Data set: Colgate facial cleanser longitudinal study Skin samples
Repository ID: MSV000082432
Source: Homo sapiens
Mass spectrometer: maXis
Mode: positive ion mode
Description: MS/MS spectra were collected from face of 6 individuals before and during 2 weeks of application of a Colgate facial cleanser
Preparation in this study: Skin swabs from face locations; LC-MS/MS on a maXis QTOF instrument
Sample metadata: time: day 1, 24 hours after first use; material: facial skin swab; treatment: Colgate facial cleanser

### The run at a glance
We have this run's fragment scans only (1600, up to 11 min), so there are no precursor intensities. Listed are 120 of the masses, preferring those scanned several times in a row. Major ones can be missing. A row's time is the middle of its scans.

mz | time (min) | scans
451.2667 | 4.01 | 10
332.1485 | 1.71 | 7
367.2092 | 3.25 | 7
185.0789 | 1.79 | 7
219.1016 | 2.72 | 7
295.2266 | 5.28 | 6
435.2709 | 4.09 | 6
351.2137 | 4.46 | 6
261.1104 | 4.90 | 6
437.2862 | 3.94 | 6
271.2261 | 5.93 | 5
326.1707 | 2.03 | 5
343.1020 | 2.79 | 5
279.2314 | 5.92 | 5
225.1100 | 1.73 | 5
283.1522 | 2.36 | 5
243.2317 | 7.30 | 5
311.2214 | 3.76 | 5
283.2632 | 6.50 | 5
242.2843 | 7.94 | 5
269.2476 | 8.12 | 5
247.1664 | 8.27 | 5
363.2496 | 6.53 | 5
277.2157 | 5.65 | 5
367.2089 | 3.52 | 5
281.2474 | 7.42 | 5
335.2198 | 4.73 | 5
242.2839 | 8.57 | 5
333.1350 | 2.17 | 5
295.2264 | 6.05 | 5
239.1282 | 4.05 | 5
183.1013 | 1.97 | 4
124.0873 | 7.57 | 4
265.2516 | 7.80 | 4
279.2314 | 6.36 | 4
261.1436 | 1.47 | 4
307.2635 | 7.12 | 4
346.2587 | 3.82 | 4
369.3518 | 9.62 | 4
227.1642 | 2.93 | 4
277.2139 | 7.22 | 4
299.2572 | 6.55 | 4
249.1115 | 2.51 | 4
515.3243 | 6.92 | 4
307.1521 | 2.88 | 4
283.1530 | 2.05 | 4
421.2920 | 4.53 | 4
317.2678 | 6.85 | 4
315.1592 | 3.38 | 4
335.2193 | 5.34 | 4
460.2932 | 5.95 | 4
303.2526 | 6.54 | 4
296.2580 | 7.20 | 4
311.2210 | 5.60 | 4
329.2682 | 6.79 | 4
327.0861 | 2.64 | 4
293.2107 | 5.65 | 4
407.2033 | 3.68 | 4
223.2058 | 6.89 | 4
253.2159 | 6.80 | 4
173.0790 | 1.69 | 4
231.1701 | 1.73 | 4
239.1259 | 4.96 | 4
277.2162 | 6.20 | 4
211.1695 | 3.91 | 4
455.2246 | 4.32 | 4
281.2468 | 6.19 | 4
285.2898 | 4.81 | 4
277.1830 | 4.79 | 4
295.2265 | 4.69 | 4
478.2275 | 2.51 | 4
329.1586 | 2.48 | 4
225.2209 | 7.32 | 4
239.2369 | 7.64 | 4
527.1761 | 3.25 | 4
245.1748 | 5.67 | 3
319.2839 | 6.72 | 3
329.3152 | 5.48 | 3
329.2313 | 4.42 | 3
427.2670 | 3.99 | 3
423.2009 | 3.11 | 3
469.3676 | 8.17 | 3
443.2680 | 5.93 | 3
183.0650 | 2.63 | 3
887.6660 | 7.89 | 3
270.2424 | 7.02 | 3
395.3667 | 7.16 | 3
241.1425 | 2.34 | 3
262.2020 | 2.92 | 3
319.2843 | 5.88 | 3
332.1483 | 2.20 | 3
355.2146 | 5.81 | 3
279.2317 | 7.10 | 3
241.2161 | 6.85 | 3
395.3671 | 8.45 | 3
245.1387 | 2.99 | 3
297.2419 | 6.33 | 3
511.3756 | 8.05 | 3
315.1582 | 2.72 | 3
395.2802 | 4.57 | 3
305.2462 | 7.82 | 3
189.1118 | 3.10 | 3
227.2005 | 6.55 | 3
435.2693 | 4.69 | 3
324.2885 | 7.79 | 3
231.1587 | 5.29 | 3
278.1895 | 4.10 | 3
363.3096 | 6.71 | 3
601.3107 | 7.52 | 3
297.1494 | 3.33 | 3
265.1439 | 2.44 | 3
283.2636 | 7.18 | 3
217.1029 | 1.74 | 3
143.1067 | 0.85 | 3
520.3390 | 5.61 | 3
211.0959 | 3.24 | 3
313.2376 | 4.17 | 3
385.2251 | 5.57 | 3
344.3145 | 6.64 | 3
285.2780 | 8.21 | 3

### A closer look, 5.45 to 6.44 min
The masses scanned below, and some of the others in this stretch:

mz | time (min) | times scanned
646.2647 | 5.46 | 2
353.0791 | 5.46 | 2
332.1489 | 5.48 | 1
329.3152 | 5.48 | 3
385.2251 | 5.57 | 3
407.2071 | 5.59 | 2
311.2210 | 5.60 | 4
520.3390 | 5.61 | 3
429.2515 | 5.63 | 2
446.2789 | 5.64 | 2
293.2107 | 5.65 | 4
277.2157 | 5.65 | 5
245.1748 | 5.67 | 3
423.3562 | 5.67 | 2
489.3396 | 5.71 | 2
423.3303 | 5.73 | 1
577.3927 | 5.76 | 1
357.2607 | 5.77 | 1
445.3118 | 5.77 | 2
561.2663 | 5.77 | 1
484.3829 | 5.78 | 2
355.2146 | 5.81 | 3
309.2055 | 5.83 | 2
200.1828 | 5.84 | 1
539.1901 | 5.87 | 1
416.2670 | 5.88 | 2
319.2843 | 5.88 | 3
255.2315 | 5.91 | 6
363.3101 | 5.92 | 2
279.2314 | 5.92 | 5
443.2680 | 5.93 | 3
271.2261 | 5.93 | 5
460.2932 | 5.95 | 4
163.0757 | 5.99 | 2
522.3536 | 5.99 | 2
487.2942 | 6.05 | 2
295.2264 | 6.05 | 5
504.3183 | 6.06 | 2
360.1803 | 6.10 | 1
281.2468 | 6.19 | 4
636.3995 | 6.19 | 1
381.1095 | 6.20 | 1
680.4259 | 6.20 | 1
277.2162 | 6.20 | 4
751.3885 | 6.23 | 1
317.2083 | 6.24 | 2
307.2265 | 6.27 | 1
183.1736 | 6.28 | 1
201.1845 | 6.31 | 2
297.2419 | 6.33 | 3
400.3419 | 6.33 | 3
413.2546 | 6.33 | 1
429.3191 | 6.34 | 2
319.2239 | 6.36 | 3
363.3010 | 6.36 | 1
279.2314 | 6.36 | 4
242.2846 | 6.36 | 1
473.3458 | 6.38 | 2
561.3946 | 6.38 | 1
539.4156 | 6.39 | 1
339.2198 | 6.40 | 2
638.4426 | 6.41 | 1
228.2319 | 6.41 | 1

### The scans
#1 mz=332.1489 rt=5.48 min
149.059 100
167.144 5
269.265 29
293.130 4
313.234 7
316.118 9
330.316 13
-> Composition C18H22NO5+; not identified further. (p = 0.90).
Peak assignments:
m/z 149.059 C9H9O2+
m/z 316.118 C17H18NO5+ (loss of CH4)

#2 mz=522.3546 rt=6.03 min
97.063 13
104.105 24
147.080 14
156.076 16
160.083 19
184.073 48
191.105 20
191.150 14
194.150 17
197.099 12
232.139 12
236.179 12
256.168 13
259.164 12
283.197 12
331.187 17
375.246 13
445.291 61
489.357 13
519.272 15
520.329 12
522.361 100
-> Fragments are those of a lysophosphatidylcholine. Mass fits LPC 18:1, C26H52NO7P, as [M+H]+.
Peak assignments:
m/z 97.063 C6H9O+
m/z 147.080 C10H11O+
m/z 184.073 C5H15NO4P+
m/z 191.105 C12H15O2+
m/z 331.187 C13H32O7P+
m/z 522.361 C26H53NO7P+ precursor

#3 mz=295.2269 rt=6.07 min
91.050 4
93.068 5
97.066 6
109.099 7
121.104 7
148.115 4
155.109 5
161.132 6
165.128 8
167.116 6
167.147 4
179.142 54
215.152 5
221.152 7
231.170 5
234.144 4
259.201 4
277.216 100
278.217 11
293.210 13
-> C18H31O3+; most likely C18H30O3 as [M+H]+. No structure assigned. (p = 0.90). Class: Fatty Acyls.
Peak assignments:
m/z 97.066 C6H9O+
m/z 161.132 C12H17+
m/z 165.128 C11H17O+
m/z 179.142 C12H19O+
m/z 221.152 C14H21O2+ (loss of C4H10O)
m/z 277.216 C18H29O2+ (loss of H2O)

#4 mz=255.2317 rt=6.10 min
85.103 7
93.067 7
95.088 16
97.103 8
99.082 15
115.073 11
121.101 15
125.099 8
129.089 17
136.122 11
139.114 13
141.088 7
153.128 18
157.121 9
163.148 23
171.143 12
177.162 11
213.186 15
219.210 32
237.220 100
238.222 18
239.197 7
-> Composition C16H31O2+; not identified further. (p = 1.00).
Peak assignments:
m/z 121.101 C9H13+
m/z 153.128 C10H17O+
m/z 157.121 C9H17O2+ (loss of C7H14)
m/z 213.186 C13H25O2+ (loss of C3H6)
m/z 219.210 C16H27+ (loss of 2 H2O)
m/z 237.220 C16H29O+ (loss of H2O)

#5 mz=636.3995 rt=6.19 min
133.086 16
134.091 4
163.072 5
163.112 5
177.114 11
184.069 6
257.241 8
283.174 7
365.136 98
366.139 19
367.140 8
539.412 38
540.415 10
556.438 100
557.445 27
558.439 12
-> Ion formula probably C28H62NO12S+. A better scan would help confirm this.

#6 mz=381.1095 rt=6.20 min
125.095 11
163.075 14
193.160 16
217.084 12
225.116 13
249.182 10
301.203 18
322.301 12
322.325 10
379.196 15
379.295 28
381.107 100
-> Ion formula probably C20H22KO5+. Another ion of the same compound would help confirm this.

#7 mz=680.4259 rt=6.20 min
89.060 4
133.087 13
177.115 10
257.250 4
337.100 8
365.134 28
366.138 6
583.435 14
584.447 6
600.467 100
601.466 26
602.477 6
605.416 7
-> Ion formula probably C30H66NO13S+. Another ion of the same compound would help confirm this.

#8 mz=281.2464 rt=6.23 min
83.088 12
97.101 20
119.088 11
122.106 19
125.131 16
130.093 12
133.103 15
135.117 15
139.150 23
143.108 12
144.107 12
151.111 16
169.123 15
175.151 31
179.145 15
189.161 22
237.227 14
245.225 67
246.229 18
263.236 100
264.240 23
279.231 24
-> Composition C18H33O2+; not identified further.

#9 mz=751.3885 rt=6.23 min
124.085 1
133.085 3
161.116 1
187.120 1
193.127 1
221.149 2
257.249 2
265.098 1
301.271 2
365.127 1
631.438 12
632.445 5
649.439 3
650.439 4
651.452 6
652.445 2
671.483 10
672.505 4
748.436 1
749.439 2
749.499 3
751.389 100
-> Formula: undetermined. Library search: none.

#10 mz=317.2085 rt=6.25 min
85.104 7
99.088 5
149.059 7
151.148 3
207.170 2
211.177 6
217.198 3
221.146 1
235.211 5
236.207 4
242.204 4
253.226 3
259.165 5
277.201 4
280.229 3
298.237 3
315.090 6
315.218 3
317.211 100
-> Ion formula probably C18H30NaO3+. A better scan would help confirm this.

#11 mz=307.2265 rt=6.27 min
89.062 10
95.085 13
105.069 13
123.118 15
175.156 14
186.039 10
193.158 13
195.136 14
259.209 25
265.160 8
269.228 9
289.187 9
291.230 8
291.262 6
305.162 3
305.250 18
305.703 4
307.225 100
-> Ion formula probably C17H32NaO3+. Another ion of the same compound would help confirm this.

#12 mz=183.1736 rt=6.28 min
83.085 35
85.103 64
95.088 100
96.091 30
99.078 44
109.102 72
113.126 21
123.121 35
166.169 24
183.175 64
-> Composition C12H23O+; not identified further. A better scan would help confirm this. Some main peaks are unassigned, so the spectrum may be mixed.

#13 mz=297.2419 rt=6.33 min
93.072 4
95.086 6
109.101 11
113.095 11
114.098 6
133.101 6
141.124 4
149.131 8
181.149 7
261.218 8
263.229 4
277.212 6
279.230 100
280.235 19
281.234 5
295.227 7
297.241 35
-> C18H33O3+; most likely C18H32O3 as [M+H]+. No structure assigned. (p = 0.83).
Peak assignments:
m/z 95.086 C7H11+
m/z 109.101 C8H13+
m/z 113.095 C7H13O+
m/z 133.101 C10H13+
m/z 279.230 C18H31O2+ (loss of H2O)
m/z 297.241 C18H33O3+ precursor

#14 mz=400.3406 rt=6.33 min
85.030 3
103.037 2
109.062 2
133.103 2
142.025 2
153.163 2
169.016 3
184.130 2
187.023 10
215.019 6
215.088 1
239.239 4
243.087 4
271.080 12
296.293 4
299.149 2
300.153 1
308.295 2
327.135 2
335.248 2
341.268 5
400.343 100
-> Ion formula probably C23H46NO4+.

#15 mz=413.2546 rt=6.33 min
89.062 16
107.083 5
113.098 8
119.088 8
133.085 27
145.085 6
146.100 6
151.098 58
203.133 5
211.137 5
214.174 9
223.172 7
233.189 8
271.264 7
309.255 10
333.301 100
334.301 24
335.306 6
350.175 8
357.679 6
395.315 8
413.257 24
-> Ion formula probably C19H41O7S+. A better scan would help confirm this. (p = 0.72).
Peak assignments:
m/z 119.088 C6H15S+
m/z 133.085 C6H13O3+
m/z 145.085 C7H13O3+
m/z 233.189 C16H25O+
m/z 271.264 C17H35O2+
m/z 333.301 C19H41O4+ (loss of SO3)
m/z 413.257 C19H41O7S+ precursor
Structure candidates for C19H40O7S [M+H]+, most likely first:
2-[2-(2-tridecoxyethoxy)ethoxy]ethyl hydrogen sulfate, CCCCCCCCCCCCCOCCOCCOCCOS(=O)(=O)O: 24%
something else: 76%

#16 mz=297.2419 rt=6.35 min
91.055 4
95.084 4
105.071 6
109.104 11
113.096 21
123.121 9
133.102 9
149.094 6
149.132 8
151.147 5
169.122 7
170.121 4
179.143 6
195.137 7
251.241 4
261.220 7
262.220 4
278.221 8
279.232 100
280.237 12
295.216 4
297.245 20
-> Composition C18H33O3+; not identified further. (p = 1.00).
Peak assignments:
m/z 91.055 C7H7+
m/z 113.096 C7H13O+
m/z 149.132 C11H17+
m/z 151.147 C11H19+
m/z 169.122 C10H17O2+
m/z 179.143 C12H19O+
m/z 195.137 C12H19O2+
m/z 261.220 C18H29O+ (loss of 2 H2O)
m/z 279.232 C18H31O2+ (loss of H2O)
m/z 297.245 C18H33O3+ precursor

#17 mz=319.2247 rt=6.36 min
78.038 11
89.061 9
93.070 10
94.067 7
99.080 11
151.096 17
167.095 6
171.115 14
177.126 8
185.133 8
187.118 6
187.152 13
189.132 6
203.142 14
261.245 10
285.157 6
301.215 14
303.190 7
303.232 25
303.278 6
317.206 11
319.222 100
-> Appears at about the same time as scan 13, and the two masses fit one molecule, C18H32O3, as [M+H]+ there and [M+Na]+ here. That would make the ion C18H32NaO3+.

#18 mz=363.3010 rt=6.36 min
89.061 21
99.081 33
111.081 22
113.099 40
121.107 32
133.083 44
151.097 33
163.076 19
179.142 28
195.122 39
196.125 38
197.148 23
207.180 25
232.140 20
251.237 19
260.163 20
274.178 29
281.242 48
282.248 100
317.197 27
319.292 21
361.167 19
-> Ion formula probably C22H39N2O2+. This spectrum alone may not be enough to confirm it.

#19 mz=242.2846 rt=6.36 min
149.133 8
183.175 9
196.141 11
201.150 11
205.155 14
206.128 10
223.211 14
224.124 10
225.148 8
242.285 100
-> Ion formula probably C16H36N+.

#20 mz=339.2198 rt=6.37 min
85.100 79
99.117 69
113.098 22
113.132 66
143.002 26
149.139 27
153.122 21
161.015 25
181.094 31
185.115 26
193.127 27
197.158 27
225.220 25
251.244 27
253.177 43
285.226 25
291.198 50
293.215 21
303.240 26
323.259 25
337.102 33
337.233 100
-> Ion formula probably C16H35O5S+. A better scan would help confirm this.

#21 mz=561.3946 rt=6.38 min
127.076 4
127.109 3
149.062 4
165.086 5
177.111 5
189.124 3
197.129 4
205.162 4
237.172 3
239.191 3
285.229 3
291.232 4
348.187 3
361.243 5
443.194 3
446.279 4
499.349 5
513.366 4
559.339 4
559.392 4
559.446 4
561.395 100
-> Composition C28H58NaO9+; not identified further. Another ion of the same compound would help confirm this.

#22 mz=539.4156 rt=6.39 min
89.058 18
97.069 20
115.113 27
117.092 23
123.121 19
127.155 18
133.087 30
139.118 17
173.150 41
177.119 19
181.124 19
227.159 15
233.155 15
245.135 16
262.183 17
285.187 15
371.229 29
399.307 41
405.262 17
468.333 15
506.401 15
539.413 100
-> Composition C28H59O9+; not identified further. A better scan would help confirm this. Some main peaks are unassigned, so the spectrum may be mixed.

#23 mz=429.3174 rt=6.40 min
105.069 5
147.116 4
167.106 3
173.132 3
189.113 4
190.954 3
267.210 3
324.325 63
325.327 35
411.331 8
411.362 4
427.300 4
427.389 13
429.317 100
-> Ion formula probably C22H46NaO6+. Another ion of the same compound would help confirm this.

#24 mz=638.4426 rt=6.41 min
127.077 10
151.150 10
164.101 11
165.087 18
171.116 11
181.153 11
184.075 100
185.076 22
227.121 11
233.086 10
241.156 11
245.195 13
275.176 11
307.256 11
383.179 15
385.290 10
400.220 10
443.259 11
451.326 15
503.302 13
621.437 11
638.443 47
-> Ion formula probably C32H65NO9P+. A better scan would help confirm this.

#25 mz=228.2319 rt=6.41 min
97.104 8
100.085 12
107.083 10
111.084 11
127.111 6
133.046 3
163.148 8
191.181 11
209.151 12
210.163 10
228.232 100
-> Ion formula probably C14H30NO+. A better scan would help confirm this.

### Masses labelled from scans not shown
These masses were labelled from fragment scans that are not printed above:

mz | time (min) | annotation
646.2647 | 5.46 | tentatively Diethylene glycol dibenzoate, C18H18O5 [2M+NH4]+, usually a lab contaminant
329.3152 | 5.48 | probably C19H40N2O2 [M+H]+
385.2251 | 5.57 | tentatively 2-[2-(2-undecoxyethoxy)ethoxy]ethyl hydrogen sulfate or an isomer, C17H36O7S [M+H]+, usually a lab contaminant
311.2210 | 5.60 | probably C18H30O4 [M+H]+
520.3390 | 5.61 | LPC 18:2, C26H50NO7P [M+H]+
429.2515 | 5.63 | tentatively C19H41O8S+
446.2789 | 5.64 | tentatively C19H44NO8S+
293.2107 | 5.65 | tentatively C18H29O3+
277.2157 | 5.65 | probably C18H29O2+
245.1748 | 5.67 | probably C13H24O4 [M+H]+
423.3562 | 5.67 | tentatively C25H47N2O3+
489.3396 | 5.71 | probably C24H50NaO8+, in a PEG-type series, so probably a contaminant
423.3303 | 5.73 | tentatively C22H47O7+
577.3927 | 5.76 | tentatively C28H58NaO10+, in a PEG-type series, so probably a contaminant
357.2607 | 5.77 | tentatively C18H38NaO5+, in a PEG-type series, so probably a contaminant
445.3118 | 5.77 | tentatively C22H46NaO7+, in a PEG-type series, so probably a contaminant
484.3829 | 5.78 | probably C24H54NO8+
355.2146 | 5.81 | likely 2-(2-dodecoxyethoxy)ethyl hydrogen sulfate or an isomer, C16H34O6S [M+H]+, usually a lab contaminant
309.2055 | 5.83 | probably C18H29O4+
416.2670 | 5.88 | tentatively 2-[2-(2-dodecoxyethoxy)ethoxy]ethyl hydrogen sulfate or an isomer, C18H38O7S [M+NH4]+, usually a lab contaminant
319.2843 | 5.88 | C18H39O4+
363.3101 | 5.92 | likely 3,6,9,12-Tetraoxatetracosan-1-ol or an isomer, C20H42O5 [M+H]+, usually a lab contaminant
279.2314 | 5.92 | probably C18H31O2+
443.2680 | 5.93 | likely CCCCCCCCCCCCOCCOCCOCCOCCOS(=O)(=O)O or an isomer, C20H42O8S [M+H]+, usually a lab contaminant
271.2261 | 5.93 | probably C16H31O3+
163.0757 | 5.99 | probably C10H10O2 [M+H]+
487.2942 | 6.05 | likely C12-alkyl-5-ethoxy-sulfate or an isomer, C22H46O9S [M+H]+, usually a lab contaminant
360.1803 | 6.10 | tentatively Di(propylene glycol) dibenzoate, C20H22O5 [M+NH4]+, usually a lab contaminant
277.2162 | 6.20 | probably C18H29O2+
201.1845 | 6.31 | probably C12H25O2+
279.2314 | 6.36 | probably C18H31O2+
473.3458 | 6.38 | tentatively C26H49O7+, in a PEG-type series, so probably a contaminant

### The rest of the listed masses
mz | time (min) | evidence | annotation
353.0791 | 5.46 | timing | probably [M+K]+ of the molecule that gives 646.2647 (tentatively Diethylene glycol dibenzoate), usually a lab contaminant
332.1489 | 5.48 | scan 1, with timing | probably [M+NH4]+ of the molecule that gives 646.2647 (tentatively Diethylene glycol dibenzoate), usually a lab contaminant
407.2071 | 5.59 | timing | probably [M+Na]+ of the molecule that gives 385.2251 (C17H36O7S), usually a lab contaminant
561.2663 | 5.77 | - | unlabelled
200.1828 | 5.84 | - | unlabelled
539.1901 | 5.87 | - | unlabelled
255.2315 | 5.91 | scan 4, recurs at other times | C16H31O2+ (perhaps background, or a peak's tail)
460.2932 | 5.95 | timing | probably [M+NH4]+ of the molecule that gives 443.2680 (likely CCCCCCCCCCCCOCCOCCOCCOCCOS(=O)(=O)O or an isomer), usually a lab contaminant
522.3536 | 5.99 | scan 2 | LPC 18:1, C26H52NO7P [M+H]+
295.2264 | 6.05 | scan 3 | probably C18H30O3 [M+H]+
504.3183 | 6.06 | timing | probably [M+NH4]+ of the molecule that gives 487.2942 (likely C12-alkyl-5-ethoxy-sulfate or an isomer), usually a lab contaminant
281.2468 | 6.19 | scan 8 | probably C18H33O2+
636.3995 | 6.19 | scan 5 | tentatively C28H62NO12S+
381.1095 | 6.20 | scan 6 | tentatively C20H22KO5+
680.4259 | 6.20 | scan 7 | tentatively C30H66NO13S+
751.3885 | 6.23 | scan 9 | unlabelled
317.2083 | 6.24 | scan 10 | tentatively C18H30NaO3+
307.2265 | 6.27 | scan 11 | tentatively C17H32NaO3+
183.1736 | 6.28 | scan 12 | probably C12H23O+ (the spectrum may be mixed)
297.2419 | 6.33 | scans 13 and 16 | probably C18H32O3 [M+H]+
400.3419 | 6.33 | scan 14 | tentatively C23H46NO4+
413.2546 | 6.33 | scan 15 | tentatively C19H41O7S+
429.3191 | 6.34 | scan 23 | tentatively C22H46NaO6+, in a PEG-type series, so probably a contaminant
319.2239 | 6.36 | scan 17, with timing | probably [M+Na]+ of the molecule that gives 297.2419 (C18H32O3)
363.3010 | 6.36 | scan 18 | tentatively C22H39N2O2+
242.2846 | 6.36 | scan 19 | tentatively C16H36N+
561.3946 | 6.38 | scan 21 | probably C28H58NaO9+, in a PEG-type series, so probably a contaminant
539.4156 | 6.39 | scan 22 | probably C28H59O9+ (the spectrum may be mixed)
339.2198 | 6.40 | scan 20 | tentatively C16H35O5S+, in a PEG-type series, so probably a contaminant
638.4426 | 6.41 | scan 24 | tentatively C32H65NO9P+
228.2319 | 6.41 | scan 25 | tentatively C14H30NO+

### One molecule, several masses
- At 5.46 min, 3 masses probably come from one molecule, tentatively Diethylene glycol dibenzoate (C18H18O5), usually a lab contaminant: 646.2647 [2M+NH4]+, 332.1489 [M+NH4]+ and 353.0791 [M+K]+.
- At 5.57 min, 2 masses probably come from one molecule, tentatively 2-[2-(2-undecoxyethoxy)ethoxy]ethyl hydrogen sulfate or an isomer (C17H36O7S), usually a lab contaminant: 385.2251 [M+H]+ and 407.2071 [M+Na]+.
- At 5.93 min, 2 masses probably come from one molecule, likely CCCCCCCCCCCCOCCOCCOCCOCCOS(=O)(=O)O or an isomer (C20H42O8S), usually a lab contaminant: 443.2680 [M+H]+ and 460.2932 [M+NH4]+.
- At 6.05 min, 2 masses probably come from one molecule, likely C12-alkyl-5-ethoxy-sulfate or an isomer (C22H46O9S), usually a lab contaminant: 487.2942 [M+H]+ and 504.3183 [M+NH4]+.
- At 6.33 min, 2 masses probably come from one molecule, C18H32O3: 297.2419 [M+H]+ and 319.2239 [M+Na]+.